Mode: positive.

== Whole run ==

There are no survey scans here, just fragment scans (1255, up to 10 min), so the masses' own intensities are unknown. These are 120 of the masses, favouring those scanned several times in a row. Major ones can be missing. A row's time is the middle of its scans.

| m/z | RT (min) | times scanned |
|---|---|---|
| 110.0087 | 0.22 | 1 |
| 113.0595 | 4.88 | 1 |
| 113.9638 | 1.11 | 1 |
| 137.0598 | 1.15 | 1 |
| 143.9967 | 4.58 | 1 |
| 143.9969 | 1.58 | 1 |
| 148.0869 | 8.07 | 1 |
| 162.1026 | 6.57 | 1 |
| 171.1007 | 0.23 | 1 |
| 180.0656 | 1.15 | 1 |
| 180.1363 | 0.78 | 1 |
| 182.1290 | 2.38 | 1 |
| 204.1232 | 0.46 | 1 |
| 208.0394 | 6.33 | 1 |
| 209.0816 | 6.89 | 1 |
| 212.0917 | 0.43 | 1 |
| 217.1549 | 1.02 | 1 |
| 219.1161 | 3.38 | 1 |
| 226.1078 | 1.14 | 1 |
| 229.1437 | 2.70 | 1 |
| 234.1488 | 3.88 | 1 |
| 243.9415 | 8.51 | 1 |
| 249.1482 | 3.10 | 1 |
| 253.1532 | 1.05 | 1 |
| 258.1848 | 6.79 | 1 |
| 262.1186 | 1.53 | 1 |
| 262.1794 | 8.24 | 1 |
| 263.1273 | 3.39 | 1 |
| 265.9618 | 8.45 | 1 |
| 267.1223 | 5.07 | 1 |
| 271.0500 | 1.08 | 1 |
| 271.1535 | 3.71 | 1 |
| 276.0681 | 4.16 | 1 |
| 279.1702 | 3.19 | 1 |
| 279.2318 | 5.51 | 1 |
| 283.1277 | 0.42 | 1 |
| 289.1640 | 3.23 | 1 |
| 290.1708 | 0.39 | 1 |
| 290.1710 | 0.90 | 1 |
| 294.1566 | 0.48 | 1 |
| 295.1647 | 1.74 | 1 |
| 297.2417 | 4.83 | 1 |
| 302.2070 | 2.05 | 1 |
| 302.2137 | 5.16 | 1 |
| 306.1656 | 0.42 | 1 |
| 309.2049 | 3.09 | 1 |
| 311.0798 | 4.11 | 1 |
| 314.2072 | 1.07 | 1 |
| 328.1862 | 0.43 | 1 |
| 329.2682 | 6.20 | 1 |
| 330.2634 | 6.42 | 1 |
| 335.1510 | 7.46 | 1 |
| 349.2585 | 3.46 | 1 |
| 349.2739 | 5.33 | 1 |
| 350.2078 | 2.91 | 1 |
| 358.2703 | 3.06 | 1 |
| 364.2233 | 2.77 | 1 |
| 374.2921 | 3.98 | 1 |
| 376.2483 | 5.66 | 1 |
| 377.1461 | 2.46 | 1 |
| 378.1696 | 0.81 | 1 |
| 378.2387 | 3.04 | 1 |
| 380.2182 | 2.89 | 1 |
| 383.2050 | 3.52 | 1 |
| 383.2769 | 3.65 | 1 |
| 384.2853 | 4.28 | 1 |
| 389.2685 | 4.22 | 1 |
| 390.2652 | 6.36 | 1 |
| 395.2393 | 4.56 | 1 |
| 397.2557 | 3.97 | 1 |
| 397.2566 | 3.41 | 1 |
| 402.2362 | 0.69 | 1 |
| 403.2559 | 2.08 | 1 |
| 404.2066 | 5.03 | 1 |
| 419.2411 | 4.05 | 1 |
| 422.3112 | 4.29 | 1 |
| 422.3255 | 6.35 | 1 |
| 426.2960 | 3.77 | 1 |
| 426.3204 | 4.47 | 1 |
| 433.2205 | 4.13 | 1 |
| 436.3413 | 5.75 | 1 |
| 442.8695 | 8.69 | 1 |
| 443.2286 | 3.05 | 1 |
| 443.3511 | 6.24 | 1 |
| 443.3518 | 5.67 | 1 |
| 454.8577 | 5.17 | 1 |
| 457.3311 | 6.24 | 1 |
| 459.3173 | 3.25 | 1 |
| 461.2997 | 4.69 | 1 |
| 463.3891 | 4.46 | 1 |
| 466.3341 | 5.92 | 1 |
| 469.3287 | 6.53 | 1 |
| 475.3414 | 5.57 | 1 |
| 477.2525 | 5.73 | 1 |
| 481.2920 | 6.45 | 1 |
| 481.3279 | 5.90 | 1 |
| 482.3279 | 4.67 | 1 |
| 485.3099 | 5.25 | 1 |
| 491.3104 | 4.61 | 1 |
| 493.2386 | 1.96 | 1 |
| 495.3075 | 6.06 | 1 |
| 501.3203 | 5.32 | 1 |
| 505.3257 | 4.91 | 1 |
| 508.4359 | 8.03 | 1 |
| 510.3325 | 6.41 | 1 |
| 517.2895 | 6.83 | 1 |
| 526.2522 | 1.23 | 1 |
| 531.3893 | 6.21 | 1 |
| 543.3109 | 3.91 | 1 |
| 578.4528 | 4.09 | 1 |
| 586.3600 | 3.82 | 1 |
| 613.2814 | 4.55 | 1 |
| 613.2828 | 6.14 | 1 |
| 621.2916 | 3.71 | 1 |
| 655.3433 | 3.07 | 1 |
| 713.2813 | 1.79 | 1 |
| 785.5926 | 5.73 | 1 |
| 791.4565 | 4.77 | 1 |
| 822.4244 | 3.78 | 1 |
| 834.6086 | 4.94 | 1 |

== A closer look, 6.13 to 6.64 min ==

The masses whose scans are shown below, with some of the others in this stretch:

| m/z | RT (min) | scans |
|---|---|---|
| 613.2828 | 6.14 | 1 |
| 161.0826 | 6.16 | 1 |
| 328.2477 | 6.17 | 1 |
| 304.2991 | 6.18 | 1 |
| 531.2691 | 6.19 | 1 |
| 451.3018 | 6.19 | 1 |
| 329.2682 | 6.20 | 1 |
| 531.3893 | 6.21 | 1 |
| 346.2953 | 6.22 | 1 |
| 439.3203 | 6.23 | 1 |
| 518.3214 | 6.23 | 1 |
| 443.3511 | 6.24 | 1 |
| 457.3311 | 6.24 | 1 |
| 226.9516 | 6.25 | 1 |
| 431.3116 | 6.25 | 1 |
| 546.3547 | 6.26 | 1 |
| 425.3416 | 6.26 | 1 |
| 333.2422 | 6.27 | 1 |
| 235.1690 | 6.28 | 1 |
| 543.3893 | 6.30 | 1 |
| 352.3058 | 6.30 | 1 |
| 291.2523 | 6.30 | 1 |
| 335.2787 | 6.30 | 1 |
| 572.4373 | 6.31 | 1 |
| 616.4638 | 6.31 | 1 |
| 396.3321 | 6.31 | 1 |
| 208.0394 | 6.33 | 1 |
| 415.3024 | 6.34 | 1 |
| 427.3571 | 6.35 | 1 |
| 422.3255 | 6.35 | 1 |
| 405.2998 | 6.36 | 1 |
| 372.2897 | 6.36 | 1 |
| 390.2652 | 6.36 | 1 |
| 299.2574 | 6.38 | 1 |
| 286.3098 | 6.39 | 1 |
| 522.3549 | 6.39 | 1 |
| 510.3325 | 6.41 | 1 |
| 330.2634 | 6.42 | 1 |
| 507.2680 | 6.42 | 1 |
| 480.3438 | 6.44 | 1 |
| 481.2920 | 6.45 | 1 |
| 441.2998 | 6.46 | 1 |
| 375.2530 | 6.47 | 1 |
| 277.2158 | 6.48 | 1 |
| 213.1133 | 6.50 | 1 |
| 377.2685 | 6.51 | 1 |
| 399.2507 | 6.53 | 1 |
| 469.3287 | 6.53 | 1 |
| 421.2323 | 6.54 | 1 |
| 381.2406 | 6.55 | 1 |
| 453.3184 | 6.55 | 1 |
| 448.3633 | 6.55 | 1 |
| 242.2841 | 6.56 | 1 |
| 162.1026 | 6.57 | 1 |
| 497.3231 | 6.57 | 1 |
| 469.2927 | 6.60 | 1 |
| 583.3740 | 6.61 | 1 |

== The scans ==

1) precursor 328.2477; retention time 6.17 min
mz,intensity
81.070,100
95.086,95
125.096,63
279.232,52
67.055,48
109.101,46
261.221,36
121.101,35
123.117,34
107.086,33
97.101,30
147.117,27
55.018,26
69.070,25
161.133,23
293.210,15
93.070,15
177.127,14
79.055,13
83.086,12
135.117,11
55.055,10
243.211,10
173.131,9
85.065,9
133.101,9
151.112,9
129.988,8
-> Composition C18H34NO4+; not identified further. (p = 0.97).
Fragment ions:
  293.210: C18H29O3+ (H2O + NH3 lost)
  177.127: C12H17O+
  161.133: C12H17+
  151.112: C10H15O+ (C8H19NO3 lost)
  147.117: C11H15+
  135.117: C10H15+ (C8H19NO4 lost)
  133.101: C10H13+
  125.096: C8H13O+
  123.117: C9H15+
  121.101: C9H13+
  109.101: C8H13+
  107.086: C8H11+
  97.101: C7H13+
  95.086: C7H11+
  93.070: C7H9+
  85.065: C5H9O+
  83.086: C6H11+
  81.070: C6H9+
  79.055: C6H7+
  69.070: C5H9+
  67.055: C5H7+
  55.055: C4H7+
  55.018: C3H3O+

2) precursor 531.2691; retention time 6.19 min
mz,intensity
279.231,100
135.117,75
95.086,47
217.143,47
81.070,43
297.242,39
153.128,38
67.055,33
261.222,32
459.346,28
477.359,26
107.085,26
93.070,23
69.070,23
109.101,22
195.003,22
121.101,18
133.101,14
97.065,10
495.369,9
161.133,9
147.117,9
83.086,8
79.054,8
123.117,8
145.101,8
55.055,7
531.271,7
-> Small ions: 161.133 C12H17+, 153.128 C10H17O+, 147.117 C11H15+, 145.101 C11H13+, 135.117 C10H15+, 133.101 C10H13+, 123.117 C9H15+, 121.101 C9H13+, 109.101 C8H13+, 107.085 C8H11+, 97.065 C6H9O+, 95.086 C7H11+, 93.070 C7H9+, 83.086 C6H11+, 81.070 C6H9+, 79.054 C6H7+, 69.070 C5H9+, 67.055 C5H7+, 55.055 C4H7+. Candidate ion formulas, none certain: C28H39N2O8+, score 0.13.

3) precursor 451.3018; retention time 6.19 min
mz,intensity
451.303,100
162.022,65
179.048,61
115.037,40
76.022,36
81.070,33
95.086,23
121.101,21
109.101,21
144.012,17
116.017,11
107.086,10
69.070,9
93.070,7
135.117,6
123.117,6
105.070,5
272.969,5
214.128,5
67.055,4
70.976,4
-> Small ions: 135.117 C10H15+, 123.117 C9H15+, 121.101 C9H13+, 109.101 C8H13+, 107.086 C8H11+, 105.070 C8H9+, 95.086 C7H11+, 93.070 C7H9+, 81.070 C6H9+, 69.070 C5H9+, 67.055 C5H7+.

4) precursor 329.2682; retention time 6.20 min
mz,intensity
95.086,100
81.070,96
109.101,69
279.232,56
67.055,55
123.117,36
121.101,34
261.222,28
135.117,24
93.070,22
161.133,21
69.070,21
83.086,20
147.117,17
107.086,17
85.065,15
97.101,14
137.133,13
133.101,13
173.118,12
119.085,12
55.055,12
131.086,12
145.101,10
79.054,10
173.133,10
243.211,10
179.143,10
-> Likely formula C19H36O4 ([M+H]+, ion C19H37O4+). (p = 0.86).
Fragment ions:
  279.232: C18H31O2+
  261.222: C18H29O+
  243.211: C18H27+
  179.143: C12H19O+
  173.133: C13H17+
  173.118: C9H17O3+ (C10H20O lost)
  161.133: C12H17+
  147.117: C11H15+
  145.101: C11H13+
  137.133: C10H17+ (C9H20O4 lost)
  135.117: C10H15+
  133.101: C10H13+
  131.086: C10H11+
  123.117: C9H15+
  121.101: C9H13+
  119.085: C9H11+
  109.101: C8H13+
  107.086: C8H11+
  97.101: C7H13+
  95.086: C7H11+
  93.070: C7H9+
  85.065: C5H9O+
  83.086: C6H11+
  81.070: C6H9+
  79.054: C6H7+
  69.070: C5H9+
  67.055: C5H7+
  55.055: C4H7+

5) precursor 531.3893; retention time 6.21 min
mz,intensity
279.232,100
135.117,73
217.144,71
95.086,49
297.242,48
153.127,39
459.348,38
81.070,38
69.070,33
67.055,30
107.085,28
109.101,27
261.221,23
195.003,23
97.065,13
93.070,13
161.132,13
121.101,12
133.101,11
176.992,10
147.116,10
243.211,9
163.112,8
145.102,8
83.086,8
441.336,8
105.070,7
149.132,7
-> Likely formula C29H54O8 ([M+H]+, ion C29H55O8+). (p = 0.70).
Fragment ions:
  459.348: C29H47O4+
  441.336: C29H45O3+
  297.242: C18H33O3+
  279.232: C18H31O2+
  261.221: C18H29O+
  243.211: C18H27+
  217.144: C11H21O4+
  163.112: C11H15O+
  161.132: C12H17+
  153.127: C10H17O+
  149.132: C11H17+
  147.116: C11H15+
  145.102: C11H13+
  135.117: C10H15+
  133.101: C10H13+
  121.101: C9H13+
  109.101: C8H13+
  107.085: C8H11+
  105.070: C8H9+
  97.065: C6H9O+
  95.086: C7H11+
  93.070: C7H9+
  83.086: C6H11+
  81.070: C6H9+
  69.070: C5H9+
  67.055: C5H7+

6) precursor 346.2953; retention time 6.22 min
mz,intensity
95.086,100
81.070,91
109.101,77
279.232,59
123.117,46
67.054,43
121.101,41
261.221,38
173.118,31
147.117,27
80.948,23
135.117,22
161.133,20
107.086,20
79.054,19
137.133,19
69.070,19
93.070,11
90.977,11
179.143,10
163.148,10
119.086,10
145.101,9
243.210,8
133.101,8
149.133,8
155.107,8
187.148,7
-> Appears at about the same time as scan 4, and together they fit one molecule, C19H36O4, as [M+H]+ there and [M+NH4]+ here. That would make the ion C19H40NO4+.
Fragment ions:
  279.232: C18H31O2+
  261.221: C18H29O+
  243.210: C18H27+
  187.148: C14H19+
  179.143: C12H19O+
  173.118: C9H17O3+ (C10H23NO lost)
  163.148: C12H19+
  161.133: C12H17+
  155.107: C9H15O2+
  149.133: C11H17+
  147.117: C11H15+
  145.101: C11H13+
  137.133: C10H17+
  135.117: C10H15+
  133.101: C10H13+
  123.117: C9H15+
  121.101: C9H13+
  119.086: C9H11+
  109.101: C8H13+
  107.086: C8H11+
  95.086: C7H11+
  93.070: C7H9+
  81.070: C6H9+
  79.054: C6H7+
  69.070: C5H9+
  67.054: C5H7+

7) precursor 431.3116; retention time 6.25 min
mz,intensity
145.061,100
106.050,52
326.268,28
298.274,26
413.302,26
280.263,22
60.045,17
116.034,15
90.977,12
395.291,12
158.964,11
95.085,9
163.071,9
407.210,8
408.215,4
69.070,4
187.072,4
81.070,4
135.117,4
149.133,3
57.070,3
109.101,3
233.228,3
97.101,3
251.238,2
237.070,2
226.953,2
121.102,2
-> Likely formula C22H42N2O6 ([M+H]+, ion C22H43N2O6+). (p = 1.00). Class: Carboxylic acids and derivatives.
Fragment ions:
  413.302: C22H41N2O5+ (H2O lost)
  395.291: C22H39N2O4+ (2 H2O lost)
  326.268: C19H36NO3+ (C3H7NO3 lost)
  298.274: C18H36NO2+ (C4H7NO4 lost)
  280.263: C18H34NO+ (C4H9NO5 lost)
  163.071: C5H11N2O4+
  145.061: C5H9N2O3+
  116.034: C4H6NO3+
  106.050: C3H8NO3+
  95.085: C7H11+
  60.045: C2H6NO+

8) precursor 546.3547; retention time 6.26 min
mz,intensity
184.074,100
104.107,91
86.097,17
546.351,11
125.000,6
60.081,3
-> [M+H]+ of LPC 20:3, C28H52NO7P (rule-based lipid annotation).
Fragment ions:
  546.351: C28H53NO7P+ (precursor)
  184.074: C5H15NO4P+
  125.000: C2H6O4P+
  104.107: C5H14NO+
  86.097: C5H12N+

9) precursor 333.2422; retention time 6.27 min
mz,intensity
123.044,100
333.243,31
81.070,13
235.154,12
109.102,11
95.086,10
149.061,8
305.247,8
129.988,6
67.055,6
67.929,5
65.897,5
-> Composition C21H33O3+; not identified further. (p = 0.99).
Fragment ions:
  333.243: C21H33O3+ (precursor)
  305.247: C20H33O2+ (CO lost)
  149.061: C9H9O2+ (C12H24O lost)
  123.044: C7H7O2+
  109.102: C8H13+
  95.086: C7H11+
  81.070: C6H9+
  67.055: C5H7+

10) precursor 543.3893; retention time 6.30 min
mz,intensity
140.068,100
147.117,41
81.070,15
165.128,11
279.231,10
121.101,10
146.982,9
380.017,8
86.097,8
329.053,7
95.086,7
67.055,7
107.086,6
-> Small ions: 165.128 C11H17O+, 147.117 C11H15+, 121.101 C9H13+, 107.086 C8H11+, 95.086 C7H11+, 86.097 C5H12N+, 81.070 C6H9+, 67.055 C5H7+.

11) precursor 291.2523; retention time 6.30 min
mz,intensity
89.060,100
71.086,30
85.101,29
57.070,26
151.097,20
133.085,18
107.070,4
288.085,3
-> Composition C16H35O4+; not identified further. (p = 1.00). Class: Organooxygen compounds.
Fragment ions:
  151.097: C6H15O4+ (C10H20 lost)
  85.101: C6H13+
  71.086: C5H11+
  57.070: C4H9+

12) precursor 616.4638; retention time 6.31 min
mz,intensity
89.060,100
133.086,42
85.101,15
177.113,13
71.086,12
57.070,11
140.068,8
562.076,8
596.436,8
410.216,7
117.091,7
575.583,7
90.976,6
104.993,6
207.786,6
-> Likely formula C30H62O11 ([M+NH4]+, ion C30H66NO11+). (p = 0.94). Class: Organooxygen compounds.
Fragment ions:
  177.113: C8H17O4+
  133.086: C6H13O3+
  117.091: C6H13O2+
  89.060: C4H9O2+
  85.101: C6H13+
  71.086: C5H11+
  57.070: C4H9+
Chance of each structure for C30H62O11 [M+NH4]+:
  CCCCCCCCCCOCCOCCOCCOCCOCCOCCOCCOCCOCCOCCO 46%
  other 54%

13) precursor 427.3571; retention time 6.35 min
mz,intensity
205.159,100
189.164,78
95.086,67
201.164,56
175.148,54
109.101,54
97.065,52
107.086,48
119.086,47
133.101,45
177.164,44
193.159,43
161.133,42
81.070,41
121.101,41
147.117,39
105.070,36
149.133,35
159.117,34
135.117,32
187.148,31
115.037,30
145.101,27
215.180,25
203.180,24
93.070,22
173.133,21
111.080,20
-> Composition C29H47O2+; not identified further. (p = 1.00). Class: Prenol lipids.
Fragment ions:
  215.180: C16H23+
  205.159: C14H21O+
  203.180: C15H23+
  201.164: C15H21+
  193.159: C13H21O+
  189.164: C14H21+
  187.148: C14H19+
  177.164: C13H21+
  175.148: C13H19+
  173.133: C13H17+
  161.133: C12H17+
  159.117: C12H15+
  149.133: C11H17+
  147.117: C11H15+
  145.101: C11H13+
  135.117: C10H15+
  133.101: C10H13+
  121.101: C9H13+
  119.086: C9H11+
  111.080: C7H11O+
  109.101: C8H13+
  107.086: C8H11+
  105.070: C8H9+
  97.065: C6H9O+
  95.086: C7H11+
  93.070: C7H9+
  81.070: C6H9+

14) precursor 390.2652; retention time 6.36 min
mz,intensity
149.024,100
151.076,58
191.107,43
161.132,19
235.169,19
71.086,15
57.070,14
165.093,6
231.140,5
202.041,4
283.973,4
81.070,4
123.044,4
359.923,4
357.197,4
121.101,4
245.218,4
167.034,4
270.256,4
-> Likely formula C23H32O4 ([M+NH4]+, ion C23H36NO4+). (p = 0.99).
Fragment ions:
  235.169: C15H23O2+ (C8H13NO2 lost)
  191.107: C12H15O2+ (C11H21NO2 lost)
  161.132: C12H17+
  151.076: C9H11O2+
  149.024: C8H5O3+
  123.044: C7H7O2+
  81.070: C6H9+
  71.086: C5H11+
  57.070: C4H9+
Chance of each structure for C23H32O4 [M+NH4]+:
  9'-carboxy-gamma-tocotrienol, CC(=CCCC1(C)CCc2cc(O)c(C)c(C)c2O1)CCC=C(C)C(=O)O 8%
  COc1cc(C)c2c(c1)CCC(C)(CCC=C(C)CC=CC(C)C(=O)O)O2 5%
  other 87%

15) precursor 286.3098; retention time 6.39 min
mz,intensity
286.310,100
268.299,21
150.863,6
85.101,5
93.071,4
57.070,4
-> Likely formula C18H39NO ([M+H]+, ion C18H40NO+). (p = 0.89).
Fragment ions:
  286.310: C18H40NO+ (precursor)
  268.299: C18H38N+ (H2O lost)
  85.101: C6H13+
  57.070: C4H9+

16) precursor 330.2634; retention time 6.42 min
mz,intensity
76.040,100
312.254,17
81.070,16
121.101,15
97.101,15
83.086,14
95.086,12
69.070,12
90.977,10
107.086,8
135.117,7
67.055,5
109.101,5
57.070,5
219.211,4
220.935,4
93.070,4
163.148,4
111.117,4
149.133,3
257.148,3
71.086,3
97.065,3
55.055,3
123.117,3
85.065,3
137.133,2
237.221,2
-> C18H35NO4, seen as [M+H]+. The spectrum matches 3-hydroxyhexadecanoyl glycine, CCCCCCCCCCCCCC(O)CC(=O)NCC(=O)O (MSI level 2). The spectrum does not place double bonds or branches. Class: Organic acids and derivatives / Carboxylic acids and derivatives.
Fragment ions:
  312.254: C18H34NO3+ (H2O lost)
  237.221: C16H29O+ (C2H7NO3 lost)
  219.211: C16H27+
  163.148: C12H19+
  149.133: C11H17+
  137.133: C10H17+ (C8H19NO4 lost)
  135.117: C10H15+
  123.117: C9H15+
  121.101: C9H13+
  111.117: C8H15+
  109.101: C8H13+
  107.086: C8H11+
  97.101: C7H13+
  97.065: C6H9O+
  95.086: C7H11+
  93.070: C7H9+
  83.086: C6H11+
  81.070: C6H9+
  76.040: C2H6NO2+
  71.086: C5H11+
  69.070: C5H9+
  67.055: C5H7+
  57.070: C4H9+
  55.055: C4H7+

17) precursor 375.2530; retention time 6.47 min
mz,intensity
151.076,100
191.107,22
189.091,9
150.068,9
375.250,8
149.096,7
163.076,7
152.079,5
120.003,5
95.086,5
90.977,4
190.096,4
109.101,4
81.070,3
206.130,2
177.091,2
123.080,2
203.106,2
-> Composition C23H35O4+; not identified further. (p = 0.95).
Fragment ions:
  375.250: C23H35O4+ (precursor)
  191.107: C12H15O2+ (C11H20O2 lost)
  189.091: C12H13O2+ (C11H22O2 lost)
  163.076: C10H11O2+
  151.076: C9H11O2+
  149.096: C10H13O+
  95.086: C7H11+

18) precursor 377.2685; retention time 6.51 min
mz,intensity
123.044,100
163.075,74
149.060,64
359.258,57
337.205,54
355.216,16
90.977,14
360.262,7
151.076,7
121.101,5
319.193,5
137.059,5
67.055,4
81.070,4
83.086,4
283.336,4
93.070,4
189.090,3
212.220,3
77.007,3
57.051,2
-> Composition C23H37O4+; not identified further. (p = 0.99).
Fragment ions:
  359.258: C23H35O3+ (H2O lost)
  163.075: C10H11O2+
  151.076: C9H11O2+
  149.060: C9H9O2+
  137.059: C8H9O2+
  123.044: C7H7O2+
  121.101: C9H13+
  81.070: C6H9+
  67.055: C5H7+

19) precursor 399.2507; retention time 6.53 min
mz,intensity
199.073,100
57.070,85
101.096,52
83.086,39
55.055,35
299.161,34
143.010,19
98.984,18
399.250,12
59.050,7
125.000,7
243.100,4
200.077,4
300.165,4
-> [M+H]+ of C18H39O7P, probably Tri(butoxyethyl)phosphate, CCCCOCCOP(=O)(OCCOCCCC)OCCOCCCC. (p = 0.86). Class: Organic phosphoric acids and derivatives.
Fragment ions:
  399.250: C18H40O7P+ (precursor)
  299.161: C12H28O6P+ (piece *OP(=O)(OCCOCCCC)OCCOCCCC)
  243.100: C8H20O6P+ (C10H20O lost)
  199.073: C6H16O5P+
  143.010: C2H8O5P+
  125.000: C2H6O4P+
  101.096: C6H13O+ (piece *CCOCCCC)
  98.984: H4O4P+
  83.086: C6H11+
  59.050: C3H7O+
  57.070: C4H9+ (piece *CCCC)
  55.055: C4H7+
Chance of each structure for C18H39O7P [M+H]+:
  Tri(butoxyethyl)phosphate, CCCCOCCOP(=O)(OCCOCCCC)OCCOCCCC 86%
  other 14%

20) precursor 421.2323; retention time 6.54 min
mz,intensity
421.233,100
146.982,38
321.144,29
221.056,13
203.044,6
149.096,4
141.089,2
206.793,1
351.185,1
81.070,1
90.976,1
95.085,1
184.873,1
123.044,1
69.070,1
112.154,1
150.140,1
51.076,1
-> Comes out with scan 19, and together they fit one molecule, C18H39O7P, as [M+H]+ there and [M+Na]+ here. That would make the ion C18H39NaO7P+.
Fragment ions:
  421.233: C18H39NaO7P+ (precursor)
  321.144: C12H27NaO6P+ (C6H12O lost)
  221.056: C6H15NaO5P+
  203.044: C6H13NaO4P+
  149.096: C10H13O+
  146.982: C2H5NaO4P+
  141.089: C6H14NaO2+
Chance of each structure for C18H39O7P [M+Na]+:
  Tri(butoxyethyl)phosphate, CCCCOCCOP(=O)(OCCOCCCC)OCCOCCCC 17%
  other 83%

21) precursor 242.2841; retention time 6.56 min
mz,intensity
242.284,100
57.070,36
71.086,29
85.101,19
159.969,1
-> Composition C16H36N+; not identified further. (p = 1.00). Class: Organonitrogen compounds.
Fragment ions:
  242.284: C16H36N+ (precursor)
  85.101: C6H13+ (C10H23N lost)
  71.086: C5H11+ (C11H25N lost)
  57.070: C4H9+ (C12H27N lost)

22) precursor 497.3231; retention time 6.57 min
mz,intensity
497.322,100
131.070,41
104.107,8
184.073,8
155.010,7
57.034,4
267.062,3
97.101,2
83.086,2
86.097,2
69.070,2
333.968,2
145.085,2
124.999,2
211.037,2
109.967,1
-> Composition C29H46NaO5+; not identified further. (p = 0.92). Class: Prenol lipids. This ion alone may not settle the call.
Fragment ions:
  497.322: C29H46NaO5+ (precursor)
  145.085: C7H13O3+
  131.070: C6H11O3+
  97.101: C7H13+
  83.086: C6H11+
  69.070: C5H9+
  57.034: C3H5O+

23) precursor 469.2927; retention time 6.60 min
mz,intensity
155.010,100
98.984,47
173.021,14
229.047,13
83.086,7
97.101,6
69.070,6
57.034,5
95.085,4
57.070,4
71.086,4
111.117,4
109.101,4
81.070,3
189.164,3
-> Lipid LPG O-16:1 (C22H45O8P, [M+H]+); chains and positions are not fixed. (p = 0.93).
Fragment ions:
  229.047: C6H14O7P+
  173.021: C3H10O6P+
  155.010: C3H8O5P+
  98.984: H4O4P+
  97.101: C7H13+
  95.085: C7H11+
  83.086: C6H11+
  69.070: C5H9+
  57.034: C3H5O+

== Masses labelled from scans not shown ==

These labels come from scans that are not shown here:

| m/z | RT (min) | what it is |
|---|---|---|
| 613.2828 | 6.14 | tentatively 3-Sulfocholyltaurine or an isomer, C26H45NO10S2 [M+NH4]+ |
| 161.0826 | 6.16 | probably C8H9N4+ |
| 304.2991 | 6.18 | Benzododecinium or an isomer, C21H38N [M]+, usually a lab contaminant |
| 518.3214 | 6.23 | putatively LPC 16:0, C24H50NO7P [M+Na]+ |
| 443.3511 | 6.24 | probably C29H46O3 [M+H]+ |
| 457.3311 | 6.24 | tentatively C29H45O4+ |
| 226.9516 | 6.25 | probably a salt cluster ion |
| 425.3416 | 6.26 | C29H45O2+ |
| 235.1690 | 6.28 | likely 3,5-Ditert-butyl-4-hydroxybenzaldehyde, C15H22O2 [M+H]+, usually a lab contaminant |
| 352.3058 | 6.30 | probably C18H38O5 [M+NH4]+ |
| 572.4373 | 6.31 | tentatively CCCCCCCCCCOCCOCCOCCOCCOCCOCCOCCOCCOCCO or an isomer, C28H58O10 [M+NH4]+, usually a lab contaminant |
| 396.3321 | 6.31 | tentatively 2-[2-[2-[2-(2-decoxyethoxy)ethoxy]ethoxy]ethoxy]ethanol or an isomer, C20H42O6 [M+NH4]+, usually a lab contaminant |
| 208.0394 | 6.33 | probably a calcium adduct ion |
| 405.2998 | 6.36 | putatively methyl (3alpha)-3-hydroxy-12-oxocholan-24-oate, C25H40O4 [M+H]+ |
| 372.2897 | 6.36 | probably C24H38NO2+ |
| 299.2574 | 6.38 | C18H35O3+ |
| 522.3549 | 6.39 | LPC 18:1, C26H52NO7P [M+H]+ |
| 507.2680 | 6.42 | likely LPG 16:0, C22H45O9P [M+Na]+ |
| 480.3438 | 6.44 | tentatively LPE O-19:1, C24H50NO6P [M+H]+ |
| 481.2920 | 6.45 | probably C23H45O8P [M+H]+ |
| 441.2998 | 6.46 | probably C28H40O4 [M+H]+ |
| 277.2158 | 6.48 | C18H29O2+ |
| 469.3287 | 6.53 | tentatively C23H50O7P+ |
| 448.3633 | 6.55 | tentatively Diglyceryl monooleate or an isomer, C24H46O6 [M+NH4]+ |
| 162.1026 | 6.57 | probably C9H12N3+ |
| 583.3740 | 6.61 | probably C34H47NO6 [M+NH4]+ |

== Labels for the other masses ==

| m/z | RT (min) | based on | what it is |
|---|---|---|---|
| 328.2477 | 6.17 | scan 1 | C18H34NO4+ |
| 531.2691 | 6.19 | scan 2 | unknown |
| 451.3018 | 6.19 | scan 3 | unknown |
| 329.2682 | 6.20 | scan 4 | probably C19H36O4 [M+H]+ |
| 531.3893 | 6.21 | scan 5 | probably C29H54O8 [M+H]+ |
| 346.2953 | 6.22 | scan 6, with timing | probably [M+NH4]+ of the molecule that gives 329.2682 (C19H36O4) |
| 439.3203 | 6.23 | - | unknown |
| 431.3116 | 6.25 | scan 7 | probably C22H42N2O6 [M+H]+ |
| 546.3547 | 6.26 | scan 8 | LPC 20:3, C28H52NO7P [M+H]+ |
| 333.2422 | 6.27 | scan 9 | C21H33O3+ |
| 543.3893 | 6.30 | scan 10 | unknown |
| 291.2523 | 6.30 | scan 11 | C16H35O4+ |
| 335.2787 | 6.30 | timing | probably [M+H]+ of the molecule that gives 352.3058 (C18H38O5) |
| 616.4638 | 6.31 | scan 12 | probably C30H62O11 [M+NH4]+ |
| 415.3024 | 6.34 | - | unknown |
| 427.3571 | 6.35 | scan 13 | C29H47O2+ |
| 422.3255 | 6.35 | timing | probably [M+NH4]+ of the molecule that gives 405.2998 (C25H40O4) |
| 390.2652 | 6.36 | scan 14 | probably C23H32O4 [M+NH4]+ |
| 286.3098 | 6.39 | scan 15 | probably C18H39NO [M+H]+ |
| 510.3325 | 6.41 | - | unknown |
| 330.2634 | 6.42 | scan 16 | putatively 3-hydroxyhexadecanoyl glycine or an isomer, C18H35NO4 [M+H]+ |
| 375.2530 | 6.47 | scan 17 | C23H35O4+ |
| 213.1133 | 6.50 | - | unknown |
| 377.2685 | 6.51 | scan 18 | C23H37O4+ |
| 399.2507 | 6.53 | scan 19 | likely Tri(butoxyethyl)phosphate, C18H39O7P [M+H]+, usually a lab contaminant |
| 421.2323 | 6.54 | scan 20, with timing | probably [M+Na]+ of the molecule that gives 399.2507 (likely Tri(butoxyethyl)phosphate), usually a lab contaminant |
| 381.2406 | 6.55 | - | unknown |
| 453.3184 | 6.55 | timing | probably [M+Na]+ of the molecule that gives 448.3633 (tentatively Diglyceryl monooleate or an isomer) |
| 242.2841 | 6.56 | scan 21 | C16H36N+ |
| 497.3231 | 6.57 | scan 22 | probably C29H46NaO5+ |
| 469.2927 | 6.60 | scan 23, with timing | LPG O-16:1, C22H45O8P [M+H]+, though it may just be [M+K]+ of the molecule that gives 448.3633 (tentatively Diglyceryl monooleate or an isomer) |

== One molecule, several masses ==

- At 6.20 min, 2 masses probably come from one molecule, C19H36O4: 329.2682 [M+H]+ and 346.2953 [M+NH4]+.
- At 6.30 min, 2 masses probably come from one molecule, C18H38O5: 352.3058 [M+NH4]+ and 335.2787 [M+H]+.
- At 6.36 min, 2 masses probably come from one molecule, putatively methyl (3alpha)-3-hydroxy-12-oxocholan-24-oate (C25H40O4): 405.2998 [M+H]+ and 422.3255 [M+NH4]+.
- At 6.53 min, 2 masses probably come from one molecule, likely Tri(butoxyethyl)phosphate (C18H39O7P), usually a lab contaminant: 399.2507 [M+H]+ and 421.2323 [M+Na]+.
- At 6.55 min, 2 masses probably come from one molecule, tentatively Diglyceryl monooleate or an isomer (C24H46O6): 448.3633 [M+NH4]+ and 453.3184 [M+Na]+.